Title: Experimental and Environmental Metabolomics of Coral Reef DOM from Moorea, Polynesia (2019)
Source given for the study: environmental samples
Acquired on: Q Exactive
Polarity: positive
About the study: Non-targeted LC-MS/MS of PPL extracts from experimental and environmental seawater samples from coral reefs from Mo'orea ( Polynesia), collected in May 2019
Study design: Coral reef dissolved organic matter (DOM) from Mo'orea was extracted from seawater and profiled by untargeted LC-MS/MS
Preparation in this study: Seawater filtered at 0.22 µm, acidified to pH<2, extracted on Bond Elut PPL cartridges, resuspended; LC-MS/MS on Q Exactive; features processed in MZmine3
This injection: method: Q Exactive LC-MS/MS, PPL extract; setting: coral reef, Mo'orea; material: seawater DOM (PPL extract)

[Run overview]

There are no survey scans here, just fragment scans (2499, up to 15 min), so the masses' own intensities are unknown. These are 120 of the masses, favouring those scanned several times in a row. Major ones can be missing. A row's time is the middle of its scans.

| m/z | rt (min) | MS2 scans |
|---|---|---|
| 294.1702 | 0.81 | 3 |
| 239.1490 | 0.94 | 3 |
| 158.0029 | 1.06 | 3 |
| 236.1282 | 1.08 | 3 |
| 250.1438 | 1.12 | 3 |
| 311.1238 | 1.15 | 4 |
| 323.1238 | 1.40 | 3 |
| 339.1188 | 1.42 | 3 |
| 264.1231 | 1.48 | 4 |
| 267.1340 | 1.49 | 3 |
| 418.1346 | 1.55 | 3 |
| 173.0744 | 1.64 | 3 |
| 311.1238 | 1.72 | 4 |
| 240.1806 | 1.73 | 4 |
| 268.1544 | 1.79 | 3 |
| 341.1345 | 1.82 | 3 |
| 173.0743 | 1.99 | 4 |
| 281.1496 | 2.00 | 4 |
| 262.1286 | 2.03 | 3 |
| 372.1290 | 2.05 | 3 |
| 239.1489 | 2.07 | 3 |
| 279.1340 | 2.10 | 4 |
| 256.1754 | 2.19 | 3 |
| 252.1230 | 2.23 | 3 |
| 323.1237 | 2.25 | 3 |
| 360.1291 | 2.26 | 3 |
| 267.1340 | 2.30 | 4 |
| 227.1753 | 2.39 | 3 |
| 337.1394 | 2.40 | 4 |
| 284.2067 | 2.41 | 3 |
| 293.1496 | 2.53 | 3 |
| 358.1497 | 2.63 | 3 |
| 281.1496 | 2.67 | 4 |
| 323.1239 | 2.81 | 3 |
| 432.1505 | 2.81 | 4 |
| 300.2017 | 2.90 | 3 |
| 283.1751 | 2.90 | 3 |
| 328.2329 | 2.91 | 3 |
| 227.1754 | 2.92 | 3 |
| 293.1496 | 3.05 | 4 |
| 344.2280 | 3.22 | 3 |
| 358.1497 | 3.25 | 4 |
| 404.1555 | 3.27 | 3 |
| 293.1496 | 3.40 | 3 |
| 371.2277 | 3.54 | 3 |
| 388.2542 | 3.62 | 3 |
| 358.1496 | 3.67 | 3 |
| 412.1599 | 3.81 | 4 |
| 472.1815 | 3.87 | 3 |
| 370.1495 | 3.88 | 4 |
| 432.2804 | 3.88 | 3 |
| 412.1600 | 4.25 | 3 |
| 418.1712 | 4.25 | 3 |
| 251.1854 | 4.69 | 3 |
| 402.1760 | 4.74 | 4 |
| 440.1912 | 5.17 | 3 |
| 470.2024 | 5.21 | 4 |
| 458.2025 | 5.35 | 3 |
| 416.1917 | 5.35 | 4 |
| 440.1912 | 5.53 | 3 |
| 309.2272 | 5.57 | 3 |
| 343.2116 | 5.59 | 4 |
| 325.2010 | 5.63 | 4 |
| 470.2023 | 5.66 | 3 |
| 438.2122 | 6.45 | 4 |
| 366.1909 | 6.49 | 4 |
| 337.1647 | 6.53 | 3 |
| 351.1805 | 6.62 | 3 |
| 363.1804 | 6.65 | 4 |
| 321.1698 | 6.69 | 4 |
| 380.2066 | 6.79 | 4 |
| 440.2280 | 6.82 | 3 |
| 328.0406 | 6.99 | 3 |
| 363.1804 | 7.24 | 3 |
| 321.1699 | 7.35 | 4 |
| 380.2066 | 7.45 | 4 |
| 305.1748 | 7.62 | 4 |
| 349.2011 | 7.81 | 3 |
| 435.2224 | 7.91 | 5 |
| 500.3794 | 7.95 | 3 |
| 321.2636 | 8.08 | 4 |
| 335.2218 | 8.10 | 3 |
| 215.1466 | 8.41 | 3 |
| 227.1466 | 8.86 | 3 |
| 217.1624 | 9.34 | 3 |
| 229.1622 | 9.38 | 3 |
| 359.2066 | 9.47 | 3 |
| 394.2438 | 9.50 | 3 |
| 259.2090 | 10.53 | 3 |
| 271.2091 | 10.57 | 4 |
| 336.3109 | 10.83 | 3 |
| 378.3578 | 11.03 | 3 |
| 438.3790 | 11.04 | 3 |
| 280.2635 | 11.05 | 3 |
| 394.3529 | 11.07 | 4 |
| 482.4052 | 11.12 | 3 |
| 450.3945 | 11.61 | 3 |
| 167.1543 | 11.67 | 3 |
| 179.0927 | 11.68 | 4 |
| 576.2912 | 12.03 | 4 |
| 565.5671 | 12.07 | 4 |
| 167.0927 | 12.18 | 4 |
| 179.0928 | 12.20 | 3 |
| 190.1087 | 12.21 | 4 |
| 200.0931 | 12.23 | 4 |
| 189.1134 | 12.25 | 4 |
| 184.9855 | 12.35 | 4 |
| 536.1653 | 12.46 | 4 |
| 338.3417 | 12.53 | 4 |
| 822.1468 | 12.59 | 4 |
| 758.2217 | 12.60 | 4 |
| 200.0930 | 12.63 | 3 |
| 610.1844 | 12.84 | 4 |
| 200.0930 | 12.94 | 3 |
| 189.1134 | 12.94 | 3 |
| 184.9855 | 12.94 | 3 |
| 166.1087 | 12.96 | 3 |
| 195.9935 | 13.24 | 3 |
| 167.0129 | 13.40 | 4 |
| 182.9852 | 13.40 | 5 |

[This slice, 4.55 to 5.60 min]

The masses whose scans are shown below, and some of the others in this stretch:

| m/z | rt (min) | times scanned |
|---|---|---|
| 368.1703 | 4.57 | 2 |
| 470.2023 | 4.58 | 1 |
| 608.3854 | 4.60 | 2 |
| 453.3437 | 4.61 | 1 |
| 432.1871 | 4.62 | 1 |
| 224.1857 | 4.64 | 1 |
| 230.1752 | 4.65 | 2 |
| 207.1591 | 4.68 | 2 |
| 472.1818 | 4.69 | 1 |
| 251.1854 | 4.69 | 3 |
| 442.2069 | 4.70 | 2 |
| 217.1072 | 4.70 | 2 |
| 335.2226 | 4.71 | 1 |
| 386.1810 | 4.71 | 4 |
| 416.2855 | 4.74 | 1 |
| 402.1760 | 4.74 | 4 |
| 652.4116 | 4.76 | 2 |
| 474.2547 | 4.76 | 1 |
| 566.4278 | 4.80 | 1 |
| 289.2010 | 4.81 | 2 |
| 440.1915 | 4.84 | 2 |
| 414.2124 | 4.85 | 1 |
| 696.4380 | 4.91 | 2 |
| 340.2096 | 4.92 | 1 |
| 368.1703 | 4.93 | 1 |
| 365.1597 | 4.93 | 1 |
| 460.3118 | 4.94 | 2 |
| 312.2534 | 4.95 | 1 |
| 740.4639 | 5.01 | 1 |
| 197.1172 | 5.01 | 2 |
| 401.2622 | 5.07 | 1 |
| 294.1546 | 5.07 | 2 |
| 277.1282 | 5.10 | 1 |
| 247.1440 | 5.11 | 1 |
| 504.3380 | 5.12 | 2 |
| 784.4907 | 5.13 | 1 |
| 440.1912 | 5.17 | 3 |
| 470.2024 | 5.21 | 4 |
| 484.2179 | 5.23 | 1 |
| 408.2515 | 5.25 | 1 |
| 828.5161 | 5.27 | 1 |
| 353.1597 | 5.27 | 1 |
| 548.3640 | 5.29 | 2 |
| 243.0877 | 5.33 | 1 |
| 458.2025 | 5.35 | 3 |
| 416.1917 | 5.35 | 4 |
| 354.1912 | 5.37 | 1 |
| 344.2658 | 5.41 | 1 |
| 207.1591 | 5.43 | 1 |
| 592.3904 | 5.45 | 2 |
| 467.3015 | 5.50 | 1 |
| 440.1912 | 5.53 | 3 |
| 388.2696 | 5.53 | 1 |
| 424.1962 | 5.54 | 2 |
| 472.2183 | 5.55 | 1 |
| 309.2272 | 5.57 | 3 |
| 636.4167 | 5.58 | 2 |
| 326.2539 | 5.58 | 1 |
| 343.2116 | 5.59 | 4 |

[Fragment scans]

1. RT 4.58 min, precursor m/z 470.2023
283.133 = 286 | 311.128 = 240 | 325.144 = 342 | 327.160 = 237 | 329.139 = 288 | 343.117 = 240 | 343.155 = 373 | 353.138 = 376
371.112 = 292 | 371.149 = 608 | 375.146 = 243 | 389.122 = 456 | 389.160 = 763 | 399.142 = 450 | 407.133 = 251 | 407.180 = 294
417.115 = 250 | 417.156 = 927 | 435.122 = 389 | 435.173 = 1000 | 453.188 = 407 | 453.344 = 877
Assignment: Composition C22H32NO10+; not identified further.

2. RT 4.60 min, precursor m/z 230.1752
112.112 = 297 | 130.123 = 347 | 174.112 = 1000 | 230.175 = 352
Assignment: Likely Icaridin, CCC(C)OC(=O)N1CCCCC1CCO (C12H23NO3, [M+H]+). Confidence 0.81.
Ranked candidates for C12H23NO3 [M+H]+:
- Icaridin, CCC(C)OC(=O)N1CCCCC1CCO (0.81)
- something else (0.19)
Peak assignments:
- 230.175: C12H24NO3+ precursor
- 174.112: C8H16NO3+ (piece *OC(=O)N1CCCCC1CCO)
- 130.123: C7H16NO+ (piece *N1CCCCC1CCO)
- 112.112: C7H14N+

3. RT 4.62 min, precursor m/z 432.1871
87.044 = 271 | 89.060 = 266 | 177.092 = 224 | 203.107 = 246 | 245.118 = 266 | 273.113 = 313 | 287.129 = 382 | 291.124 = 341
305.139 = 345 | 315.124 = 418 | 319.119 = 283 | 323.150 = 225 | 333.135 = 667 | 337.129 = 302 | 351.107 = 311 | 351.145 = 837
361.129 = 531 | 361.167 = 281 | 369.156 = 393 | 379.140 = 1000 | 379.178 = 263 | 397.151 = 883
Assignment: Likely formula C19H26O10 ([M+NH4]+, ion C19H30NO10+). Confidence 0.88.
Peak assignments:
- 379.140: C19H23O8+
- 361.129: C19H21O7+
- 351.107: C17H19O8+
- 337.129: C17H21O7+
- 323.150: C17H23O6+
- 319.119: C17H19O6+
- 315.124: C18H19O5+
- 305.139: C17H21O5+
- 291.124: C16H19O5+
- 273.113: C16H17O4+
- 203.107: C13H15O2+
- 177.092: C11H13O2+
- 89.060: C4H9O2+
- 87.044: C4H7O2+

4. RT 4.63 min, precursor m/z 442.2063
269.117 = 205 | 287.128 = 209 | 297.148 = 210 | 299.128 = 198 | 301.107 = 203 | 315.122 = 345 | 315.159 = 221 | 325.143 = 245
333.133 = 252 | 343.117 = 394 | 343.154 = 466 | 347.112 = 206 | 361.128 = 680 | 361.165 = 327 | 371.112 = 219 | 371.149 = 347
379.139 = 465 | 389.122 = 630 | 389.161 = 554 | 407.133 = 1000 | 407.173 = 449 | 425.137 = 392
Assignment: Likely formula C21H28O9 ([M+NH4]+, ion C21H32NO9+). Confidence 0.92.
Peak assignments:
- 389.161: C21H25O7+
- 379.139: C19H23O8+
- 371.149: C21H23O6+
- 361.165: C20H25O6+
- 361.128: C19H21O7+
- 347.112: C18H19O7+
- 343.154: C20H23O5+
- 343.117: C19H19O6+
- 333.133: C18H21O6+
- 325.143: C20H21O4+
- 315.159: C19H23O4+
- 315.122: C18H19O5+
- 299.128: C18H19O4+
- 297.148: C19H21O3+

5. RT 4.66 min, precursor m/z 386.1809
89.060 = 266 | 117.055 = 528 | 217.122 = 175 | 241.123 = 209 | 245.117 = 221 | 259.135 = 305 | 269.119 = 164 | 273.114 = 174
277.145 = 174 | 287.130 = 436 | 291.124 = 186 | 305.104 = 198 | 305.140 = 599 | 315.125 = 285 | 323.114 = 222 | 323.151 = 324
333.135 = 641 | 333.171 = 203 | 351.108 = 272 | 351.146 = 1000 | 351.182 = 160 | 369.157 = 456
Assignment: Composition C18H28NO8+; not identified further. A better scan would help confirm this.

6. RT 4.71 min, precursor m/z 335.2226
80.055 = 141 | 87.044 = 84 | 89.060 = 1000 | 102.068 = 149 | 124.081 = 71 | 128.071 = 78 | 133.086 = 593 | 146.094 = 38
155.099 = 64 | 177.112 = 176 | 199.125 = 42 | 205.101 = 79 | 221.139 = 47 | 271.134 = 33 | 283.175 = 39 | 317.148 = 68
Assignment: Likely formula C20H30O4 ([M+H]+, ion C20H31O4+). Confidence 0.76.
Ranked candidates for C20H30O4 [M+H]+:
- Prostaglandin J2, CCCCCC(O)C=CC1C(=O)C=CC1CC=CCCCC(=O)O (0.27)
- something else (0.73)
Peak assignments:
- 87.044: C4H7O2+

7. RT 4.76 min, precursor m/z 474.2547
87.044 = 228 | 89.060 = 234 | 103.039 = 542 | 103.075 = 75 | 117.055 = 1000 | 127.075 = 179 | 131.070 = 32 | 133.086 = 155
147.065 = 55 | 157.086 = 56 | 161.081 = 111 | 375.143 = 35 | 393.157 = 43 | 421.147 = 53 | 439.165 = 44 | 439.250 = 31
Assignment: Tentatively COC(=O)COCCOCCOCCOCCOCCOCCOCCOCC(=O)O or a related isomer (C19H36O12, [M+NH4]+). Confidence 0.51.
Ranked candidates for C19H36O12 [M+NH4]+:
- COC(=O)COCCOCCOCCOCCOCCOCCOCCOCC(=O)O (0.21)
- something else (0.79)
Peak assignments:
- 161.081: C7H13O4+
- 157.086: C8H13O3+
- 147.065: C6H11O4+
- 133.086: C6H13O3+
- 127.075: C7H11O2+
- 117.055: C5H9O3+
- 103.075: C5H11O2+
- 103.039: C4H7O3+
- 89.060: C4H9O2+
- 87.044: C4H7O2+

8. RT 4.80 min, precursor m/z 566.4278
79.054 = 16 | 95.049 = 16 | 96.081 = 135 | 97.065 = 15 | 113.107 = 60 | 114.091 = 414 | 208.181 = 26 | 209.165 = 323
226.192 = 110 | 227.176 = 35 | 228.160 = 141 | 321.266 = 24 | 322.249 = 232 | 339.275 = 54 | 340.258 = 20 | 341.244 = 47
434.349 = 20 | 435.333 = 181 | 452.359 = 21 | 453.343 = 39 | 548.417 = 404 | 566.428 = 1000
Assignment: Tentatively O=C1CCCCCNC(=O)CCCCCNC(=O)CCCCCNC(=O)CCCCCNC(=O)CCCCCN1 (C30H55N5O5, [M+H]+). Confidence 0.58.
Ranked candidates for C30H55N5O5 [M+H]+:
- O=C1CCCCCNC(=O)CCCCCNC(=O)CCCCCNC(=O)CCCCCNC(=O)CCCCCN1 (0.58)
- something else (0.42)
Peak assignments:
- 566.428: C30H56N5O5+ precursor
- 548.417: C30H54N5O4+
- 453.343: C24H45N4O4+
- 452.359: C24H46N5O3+
- 435.333: C24H43N4O3+
- 434.349: C24H44N5O2+
- 341.244: C18H33N2O4+
- 339.275: C18H35N4O2+
- 322.249: C18H32N3O2+
- 321.266: C18H33N4O+
- 228.160: C12H22NO3+
- 227.176: C12H23N2O2+
- 226.192: C12H24N3O+
- 209.165: C12H21N2O+
- 208.181: C12H22N3+
- 114.091: C6H12NO+
- 113.107: C6H13N2+
- 96.081: C6H10N+

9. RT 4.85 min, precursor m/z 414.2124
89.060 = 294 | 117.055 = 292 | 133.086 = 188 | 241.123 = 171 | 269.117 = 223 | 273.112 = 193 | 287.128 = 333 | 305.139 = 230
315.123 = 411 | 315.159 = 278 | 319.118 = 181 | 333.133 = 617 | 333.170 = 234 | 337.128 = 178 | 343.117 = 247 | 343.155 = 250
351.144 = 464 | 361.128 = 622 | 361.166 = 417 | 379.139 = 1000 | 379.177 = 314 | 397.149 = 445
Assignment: Likely formula C20H28O8 ([M+NH4]+, ion C20H32NO8+). Confidence 0.97.
Peak assignments:
- 361.166: C20H25O6+
- 351.144: C18H23O7+
- 343.155: C20H23O5+
- 337.128: C17H21O7+
- 333.170: C19H25O5+
- 333.133: C18H21O6+
- 319.118: C17H19O6+
- 315.159: C19H23O4+
- 315.123: C18H19O5+
- 305.139: C17H21O5+
- 287.128: C17H19O4+
- 269.117: C17H17O3+
- 133.086: C6H13O3+
- 117.055: C5H9O3+
- 89.060: C4H9O2+

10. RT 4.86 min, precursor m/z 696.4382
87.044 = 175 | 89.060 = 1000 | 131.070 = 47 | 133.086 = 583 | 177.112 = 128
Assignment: Likely HO-PEG15-OH, OCCOCCOCCOCCOCCOCCOCCOCCOCCOCCOCCOCCOCCOCCOCCO (C30H62O16, [M+NH4]+). Confidence 0.89.
Ranked candidates for C30H62O16 [M+NH4]+:
- HO-PEG15-OH, OCCOCCOCCOCCOCCOCCOCCOCCOCCOCCOCCOCCOCCOCCOCCO (0.89)
- something else (0.11)
Peak assignments:
- 177.112: C8H17O4+ (piece *CCOCCOCCOCCO)
- 133.086: C6H13O3+ (piece *CCOCCOCCO)
- 131.070: C6H11O3+
- 89.060: C4H9O2+ (piece *CCOCCO)
- 87.044: C4H7O2+

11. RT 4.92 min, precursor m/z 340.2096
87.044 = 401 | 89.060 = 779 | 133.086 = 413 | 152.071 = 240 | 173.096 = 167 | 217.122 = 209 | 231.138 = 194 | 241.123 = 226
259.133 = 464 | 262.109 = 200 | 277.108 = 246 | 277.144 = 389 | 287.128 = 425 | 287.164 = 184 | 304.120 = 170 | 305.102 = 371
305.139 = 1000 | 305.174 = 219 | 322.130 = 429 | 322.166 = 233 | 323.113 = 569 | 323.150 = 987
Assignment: By mass alone: 133.086 C6H13O3+, 89.060 C4H9O2+, 87.044 C4H7O2+. No confident formula. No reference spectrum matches.

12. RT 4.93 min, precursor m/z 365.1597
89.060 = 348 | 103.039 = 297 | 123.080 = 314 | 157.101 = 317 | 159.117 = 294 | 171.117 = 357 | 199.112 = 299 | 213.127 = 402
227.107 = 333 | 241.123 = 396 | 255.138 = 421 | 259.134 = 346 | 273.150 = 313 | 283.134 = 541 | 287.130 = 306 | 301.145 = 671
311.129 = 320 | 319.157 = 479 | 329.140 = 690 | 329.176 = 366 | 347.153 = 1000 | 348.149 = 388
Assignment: Losses from the precursor: 3 H2O to 311.129, CH2O2 + H2O to 301.145. By mass alone: 171.117 C13H15+, 159.117 C12H15+, 157.101 C12H13+, 123.080 C8H11O+, 103.039 C4H7O3+, 89.060 C4H9O2+. No confident formula. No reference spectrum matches.

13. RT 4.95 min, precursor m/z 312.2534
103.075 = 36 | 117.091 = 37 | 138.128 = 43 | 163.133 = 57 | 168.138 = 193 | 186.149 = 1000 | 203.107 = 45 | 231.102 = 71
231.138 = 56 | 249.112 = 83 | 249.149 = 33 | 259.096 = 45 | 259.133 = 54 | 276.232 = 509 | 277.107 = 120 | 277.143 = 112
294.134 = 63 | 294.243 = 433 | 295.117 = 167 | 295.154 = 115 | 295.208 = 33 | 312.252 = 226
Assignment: Likely formula C18H33NO3 ([M+H]+, ion C18H34NO3+). Confidence 0.77.
Peak assignments:
- 312.252: C18H34NO3+ precursor
- 294.243: C18H32NO2+
- 276.232: C18H30NO+
- 186.149: C10H20NO2+
- 168.138: C10H18NO+
- 163.133: C8H19O3+
- 138.128: C9H16N+

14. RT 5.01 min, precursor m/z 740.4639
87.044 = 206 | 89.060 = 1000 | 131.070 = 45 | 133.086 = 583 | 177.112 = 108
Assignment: Likely HO-PEG16-OH, OCCOCCOCCOCCOCCOCCOCCOCCOCCOCCOCCOCCOCCOCCOCCOCCO (C32H66O17, [M+NH4]+). Confidence 0.84. Likely class: Organooxygen compounds.
Ranked candidates for C32H66O17 [M+NH4]+:
- HO-PEG16-OH, OCCOCCOCCOCCOCCOCCOCCOCCOCCOCCOCCOCCOCCOCCOCCOCCO (0.84)
- something else (0.16)
Peak assignments:
- 177.112: C8H17O4+ (piece *CCOCCOCCOCCO)
- 133.086: C6H13O3+ (piece *CCOCCOCCO)
- 131.070: C6H11O3+
- 89.060: C4H9O2+ (piece *CCOCCO)
- 87.044: C4H7O2+

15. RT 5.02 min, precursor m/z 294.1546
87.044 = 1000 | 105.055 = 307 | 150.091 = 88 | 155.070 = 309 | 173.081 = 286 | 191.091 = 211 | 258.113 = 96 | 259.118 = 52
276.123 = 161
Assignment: Tentatively 3R-[3R-(3R-Hydroxybutyryloxy)-butyryloxy)buteric acid, CC(O)CC(=O)OC(C)CC(=O)OC(C)CC(=O)O (C12H20O7, [M+NH4]+). Confidence 0.70.
Ranked candidates for C12H20O7 [M+NH4]+:
- 3R-[3R-(3R-Hydroxybutyryloxy)-butyryloxy)buteric acid, CC(O)CC(=O)OC(C)CC(=O)OC(C)CC(=O)O (0.70)
- something else (0.30)
Peak assignments:
- 259.118: C12H19O6+
- 191.091: C8H15O5+
- 173.081: C8H13O4+
- 155.070: C8H11O3+
- 150.091: C9H12NO+
- 105.055: C4H9O3+
- 87.044: C4H7O2+

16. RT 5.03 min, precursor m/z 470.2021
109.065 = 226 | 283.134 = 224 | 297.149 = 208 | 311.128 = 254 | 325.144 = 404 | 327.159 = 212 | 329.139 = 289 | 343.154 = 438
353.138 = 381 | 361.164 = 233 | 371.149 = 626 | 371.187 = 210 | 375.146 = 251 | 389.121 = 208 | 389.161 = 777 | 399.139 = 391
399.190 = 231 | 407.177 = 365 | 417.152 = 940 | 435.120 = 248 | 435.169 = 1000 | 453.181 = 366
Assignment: Likely formula C22H28O10 ([M+NH4]+, ion C22H32NO10+).

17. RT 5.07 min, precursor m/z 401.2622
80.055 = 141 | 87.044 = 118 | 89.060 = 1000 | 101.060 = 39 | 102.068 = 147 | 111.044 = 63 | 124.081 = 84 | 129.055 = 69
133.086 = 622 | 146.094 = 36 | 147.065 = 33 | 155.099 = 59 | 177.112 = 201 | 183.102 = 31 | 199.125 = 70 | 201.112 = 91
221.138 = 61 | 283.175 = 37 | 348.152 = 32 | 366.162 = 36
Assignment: By mass alone: 133.086 C6H13O3+, 129.055 C6H9O3+, 111.044 C6H7O2+, 89.060 C4H9O2+, 87.044 C4H7O2+. No confident formula. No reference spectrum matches.

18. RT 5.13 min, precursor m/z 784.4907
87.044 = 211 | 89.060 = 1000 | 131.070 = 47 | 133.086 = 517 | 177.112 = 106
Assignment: Likely HO-PEG17-OH, OCCOCCOCCOCCOCCOCCOCCOCCOCCOCCOCCOCCOCCOCCOCCOCCOCCO (C34H70O18, [M+NH4]+). Confidence 0.87.
Ranked candidates for C34H70O18 [M+NH4]+:
- HO-PEG17-OH, OCCOCCOCCOCCOCCOCCOCCOCCOCCOCCOCCOCCOCCOCCOCCOCCOCCO (0.87)
- something else (0.13)
Peak assignments:
- 177.112: C8H17O4+ (piece *CCOCCOCCOCCO)
- 133.086: C6H13O3+ (piece *CCOCCOCCO)
- 131.070: C6H11O3+
- 89.060: C4H9O2+ (piece *CCOCCO)
- 87.044: C4H7O2+

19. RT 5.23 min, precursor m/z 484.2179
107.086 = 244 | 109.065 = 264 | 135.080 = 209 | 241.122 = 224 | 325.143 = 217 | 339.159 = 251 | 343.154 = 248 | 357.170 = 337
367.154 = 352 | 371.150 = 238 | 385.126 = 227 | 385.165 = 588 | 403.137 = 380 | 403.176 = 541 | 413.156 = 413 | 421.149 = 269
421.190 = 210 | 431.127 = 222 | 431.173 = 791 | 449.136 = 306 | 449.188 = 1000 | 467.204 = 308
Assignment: Likely formula C23H30O10 ([M+NH4]+, ion C23H34NO10+). Confidence 0.87.
Peak assignments:
- 421.149: C21H25O9+
- 403.176: C22H27O7+
- 385.165: C22H25O6+
- 371.150: C21H23O6+
- 367.154: C22H23O5+
- 357.170: C21H25O5+
- 343.154: C20H23O5+
- 339.159: C21H23O4+
- 325.143: C20H21O4+
- 241.122: C16H17O2+
- 135.080: C9H11O+
- 109.065: C7H9O+
- 107.086: C8H11+

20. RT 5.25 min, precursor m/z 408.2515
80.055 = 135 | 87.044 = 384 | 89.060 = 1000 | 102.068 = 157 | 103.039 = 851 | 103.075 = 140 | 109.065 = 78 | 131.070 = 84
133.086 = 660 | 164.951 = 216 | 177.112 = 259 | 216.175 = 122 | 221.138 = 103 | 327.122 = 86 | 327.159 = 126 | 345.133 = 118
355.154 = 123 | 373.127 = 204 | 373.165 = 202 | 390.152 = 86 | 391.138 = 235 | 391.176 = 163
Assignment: By mass alone: 133.086 C6H13O3+, 131.070 C6H11O3+, 109.065 C7H9O+, 103.075 C5H11O2+, 103.039 C4H7O3+, 89.060 C4H9O2+, 87.044 C4H7O2+. No confident formula. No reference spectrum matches.

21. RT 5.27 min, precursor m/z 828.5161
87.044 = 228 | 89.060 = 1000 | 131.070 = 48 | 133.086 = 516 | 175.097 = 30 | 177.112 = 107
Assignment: Likely OCCOCCOCCOCCOCCOCCOCCOCCOCCOCCOCCOCCOCCOCCOCCOCCOCCOCCO (C36H74O19, [M+NH4]+). Confidence 0.70.
Ranked candidates for C36H74O19 [M+NH4]+:
- OCCOCCOCCOCCOCCOCCOCCOCCOCCOCCOCCOCCOCCOCCOCCOCCOCCOCCO (0.70)
- something else (0.30)
Peak assignments:
- 177.112: C8H17O4+ (piece *CCOCCOCCOCCO)
- 133.086: C6H13O3+ (piece *CCOCCOCCO)
- 131.070: C6H11O3+
- 89.060: C4H9O2+ (piece *CCOCCO)
- 87.044: C4H7O2+

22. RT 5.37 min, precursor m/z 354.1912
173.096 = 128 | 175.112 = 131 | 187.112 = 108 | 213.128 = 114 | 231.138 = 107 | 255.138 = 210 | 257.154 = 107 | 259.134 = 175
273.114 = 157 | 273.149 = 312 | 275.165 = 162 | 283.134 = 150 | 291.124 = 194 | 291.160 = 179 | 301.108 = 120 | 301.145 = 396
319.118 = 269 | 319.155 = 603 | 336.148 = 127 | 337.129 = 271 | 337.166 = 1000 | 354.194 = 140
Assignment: Likely formula C18H24O6 ([M+NH4]+, ion C18H28NO6+).

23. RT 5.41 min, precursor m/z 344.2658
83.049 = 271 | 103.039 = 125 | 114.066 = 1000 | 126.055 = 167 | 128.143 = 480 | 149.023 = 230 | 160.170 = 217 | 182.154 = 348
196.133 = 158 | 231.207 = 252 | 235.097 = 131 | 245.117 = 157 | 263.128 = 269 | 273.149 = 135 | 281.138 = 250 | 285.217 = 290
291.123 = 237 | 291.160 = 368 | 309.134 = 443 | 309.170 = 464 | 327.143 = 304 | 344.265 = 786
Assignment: Ion formula probably C16H34N5O3+. The call may need more than this one scan. Confidence 0.64.
Peak assignments:
- 344.265: C16H34N5O3+ precursor
- 285.217: C15H29N2O3+
- 231.207: C12H27N2O2+
- 196.133: C11H18NO2+
- 182.154: C11H20NO+
- 160.170: C9H22NO+
- 149.023: C8H5O3+
- 128.143: C8H18N+
- 126.055: C6H8NO2+
- 114.066: C4H8N3O+
- 103.039: C4H7O3+
- 83.049: C5H7O+

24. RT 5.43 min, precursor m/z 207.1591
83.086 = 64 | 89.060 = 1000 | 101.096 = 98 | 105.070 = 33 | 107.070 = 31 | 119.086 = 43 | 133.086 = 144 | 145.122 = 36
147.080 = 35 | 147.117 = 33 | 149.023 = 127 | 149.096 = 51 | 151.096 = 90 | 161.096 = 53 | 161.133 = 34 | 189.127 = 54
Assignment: Tentatively Triethylene glycol monobutyl ether, CCCCOCCOCCOCCO or a related isomer (C10H22O4, [M+H]+). Confidence 0.63.
Peak assignments:
- 151.096: C6H15O4+
- 133.086: C6H13O3+
- 119.086: C9H11+
- 101.096: C6H13O+
- 89.060: C4H9O2+
- 83.086: C6H11+

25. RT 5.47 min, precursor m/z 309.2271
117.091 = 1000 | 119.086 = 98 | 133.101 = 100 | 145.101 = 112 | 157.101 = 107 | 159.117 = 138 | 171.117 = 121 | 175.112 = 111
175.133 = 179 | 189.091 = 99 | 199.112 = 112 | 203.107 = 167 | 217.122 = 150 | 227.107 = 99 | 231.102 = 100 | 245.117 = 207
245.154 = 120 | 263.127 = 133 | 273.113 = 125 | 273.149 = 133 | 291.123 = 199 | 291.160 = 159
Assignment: Likely formula C15H32O6 ([M+H]+, ion C15H33O6+).

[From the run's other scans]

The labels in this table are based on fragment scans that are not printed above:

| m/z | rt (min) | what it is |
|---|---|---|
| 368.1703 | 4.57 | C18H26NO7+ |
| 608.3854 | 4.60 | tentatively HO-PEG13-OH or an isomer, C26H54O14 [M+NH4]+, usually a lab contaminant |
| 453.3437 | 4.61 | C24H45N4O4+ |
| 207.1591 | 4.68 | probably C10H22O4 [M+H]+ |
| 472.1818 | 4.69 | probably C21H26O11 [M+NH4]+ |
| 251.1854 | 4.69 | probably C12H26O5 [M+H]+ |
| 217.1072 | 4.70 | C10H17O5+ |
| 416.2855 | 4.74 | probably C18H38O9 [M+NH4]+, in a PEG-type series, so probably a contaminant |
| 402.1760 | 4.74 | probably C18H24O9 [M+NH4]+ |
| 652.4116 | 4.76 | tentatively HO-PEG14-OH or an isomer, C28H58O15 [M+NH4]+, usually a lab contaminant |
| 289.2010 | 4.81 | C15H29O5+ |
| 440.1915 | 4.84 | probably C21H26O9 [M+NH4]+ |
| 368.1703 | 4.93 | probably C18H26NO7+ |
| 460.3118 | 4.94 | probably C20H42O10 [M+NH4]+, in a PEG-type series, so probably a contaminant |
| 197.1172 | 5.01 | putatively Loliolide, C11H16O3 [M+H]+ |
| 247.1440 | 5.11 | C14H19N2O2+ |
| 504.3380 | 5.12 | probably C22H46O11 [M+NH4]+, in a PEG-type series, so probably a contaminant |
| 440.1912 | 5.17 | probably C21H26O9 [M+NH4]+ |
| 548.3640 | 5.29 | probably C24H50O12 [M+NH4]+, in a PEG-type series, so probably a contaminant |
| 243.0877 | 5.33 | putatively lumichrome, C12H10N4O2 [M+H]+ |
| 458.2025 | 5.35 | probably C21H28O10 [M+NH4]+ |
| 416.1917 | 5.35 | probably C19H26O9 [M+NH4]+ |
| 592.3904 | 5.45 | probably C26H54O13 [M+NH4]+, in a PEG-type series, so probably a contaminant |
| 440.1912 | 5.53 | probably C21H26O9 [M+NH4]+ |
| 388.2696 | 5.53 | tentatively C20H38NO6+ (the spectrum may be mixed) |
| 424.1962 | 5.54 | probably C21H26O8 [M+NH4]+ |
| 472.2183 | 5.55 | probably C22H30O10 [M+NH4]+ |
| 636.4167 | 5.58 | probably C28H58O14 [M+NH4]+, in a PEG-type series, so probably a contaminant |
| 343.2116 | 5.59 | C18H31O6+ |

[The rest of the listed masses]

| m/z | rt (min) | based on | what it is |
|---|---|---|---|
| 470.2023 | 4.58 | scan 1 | probably C22H32NO10+ |
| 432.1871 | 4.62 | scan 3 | probably C19H26O10 [M+NH4]+ |
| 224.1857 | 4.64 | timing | probably [M+NH4]+ of the molecule that gives 207.1591 (C10H22O4) |
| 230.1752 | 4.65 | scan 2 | likely Icaridin, C12H23NO3 [M+H]+ |
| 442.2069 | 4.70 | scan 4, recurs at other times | probably C21H28O9 [M+NH4]+ (perhaps background, or a peak's tail) |
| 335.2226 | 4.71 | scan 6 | probably C20H30O4 [M+H]+ |
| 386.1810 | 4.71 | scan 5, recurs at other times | probably C18H28NO8+ (perhaps background, or a peak's tail) |
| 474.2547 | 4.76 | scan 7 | tentatively COC(=O)COCCOCCOCCOCCOCCOCCOCCOCC(=O)O or an isomer, C19H36O12 [M+NH4]+, usually a lab contaminant |
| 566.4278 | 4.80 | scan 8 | tentatively O=C1CCCCCNC(=O)CCCCCNC(=O)CCCCCNC(=O)CCCCCNC(=O)CCCCCN1, C30H55N5O5 [M+H]+, usually a lab contaminant |
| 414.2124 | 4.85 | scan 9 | probably C20H28O8 [M+NH4]+ |
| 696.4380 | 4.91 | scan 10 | likely HO-PEG15-OH, C30H62O16 [M+NH4]+, usually a lab contaminant |
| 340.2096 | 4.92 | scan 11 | unknown |
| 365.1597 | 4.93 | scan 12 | unknown |
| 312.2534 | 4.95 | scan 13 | probably C18H33NO3 [M+H]+ |
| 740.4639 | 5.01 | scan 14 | likely HO-PEG16-OH, C32H66O17 [M+NH4]+, usually a lab contaminant |
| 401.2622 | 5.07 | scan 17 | unknown |
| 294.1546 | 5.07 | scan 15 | tentatively 3R-[3R-(3R-Hydroxybutyryloxy)-butyryloxy)buteric acid, C12H20O7 [M+NH4]+ |
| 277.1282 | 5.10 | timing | probably [M+H]+ of the molecule that gives 294.1546 (C12H20O7) |
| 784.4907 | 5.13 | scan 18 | likely HO-PEG17-OH, C34H70O18 [M+NH4]+, usually a lab contaminant |
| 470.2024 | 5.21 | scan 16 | probably C22H28O10 [M+NH4]+ |
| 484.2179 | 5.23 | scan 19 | probably C23H30O10 [M+NH4]+ |
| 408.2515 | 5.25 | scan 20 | unknown |
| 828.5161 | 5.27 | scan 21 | likely OCCOCCOCCOCCOCCOCCOCCOCCOCCOCCOCCOCCOCCOCCOCCOCCOCCOCCO, C36H74O19 [M+NH4]+, usually a lab contaminant |
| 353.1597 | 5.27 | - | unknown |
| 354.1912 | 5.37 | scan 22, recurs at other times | probably C18H24O6 [M+NH4]+ (perhaps background, or a peak's tail) |
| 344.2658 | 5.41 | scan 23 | tentatively C16H34N5O3+ |
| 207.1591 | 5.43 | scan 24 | tentatively Triethylene glycol monobutyl ether or an isomer, C10H22O4 [M+H]+, usually a lab contaminant |
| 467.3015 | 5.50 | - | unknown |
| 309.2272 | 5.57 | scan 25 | probably C15H32O6 [M+H]+ |
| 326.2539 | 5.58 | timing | probably [M+NH4]+ of the molecule that gives 309.2272 (C15H32O6) |

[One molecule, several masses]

- At 4.68 min, 2 masses probably come from one molecule, C10H22O4: 207.1591 [M+H]+ and 224.1857 [M+NH4]+.
- At 5.07 min, 2 masses probably come from one molecule, tentatively 3R-[3R-(3R-Hydroxybutyryloxy)-butyryloxy)buteric acid (C12H20O7): 294.1546 [M+NH4]+ and 277.1282 [M+H]+.
- At 5.57 min, 2 masses probably come from one molecule, C15H32O6: 309.2272 [M+H]+ and 326.2539 [M+NH4]+.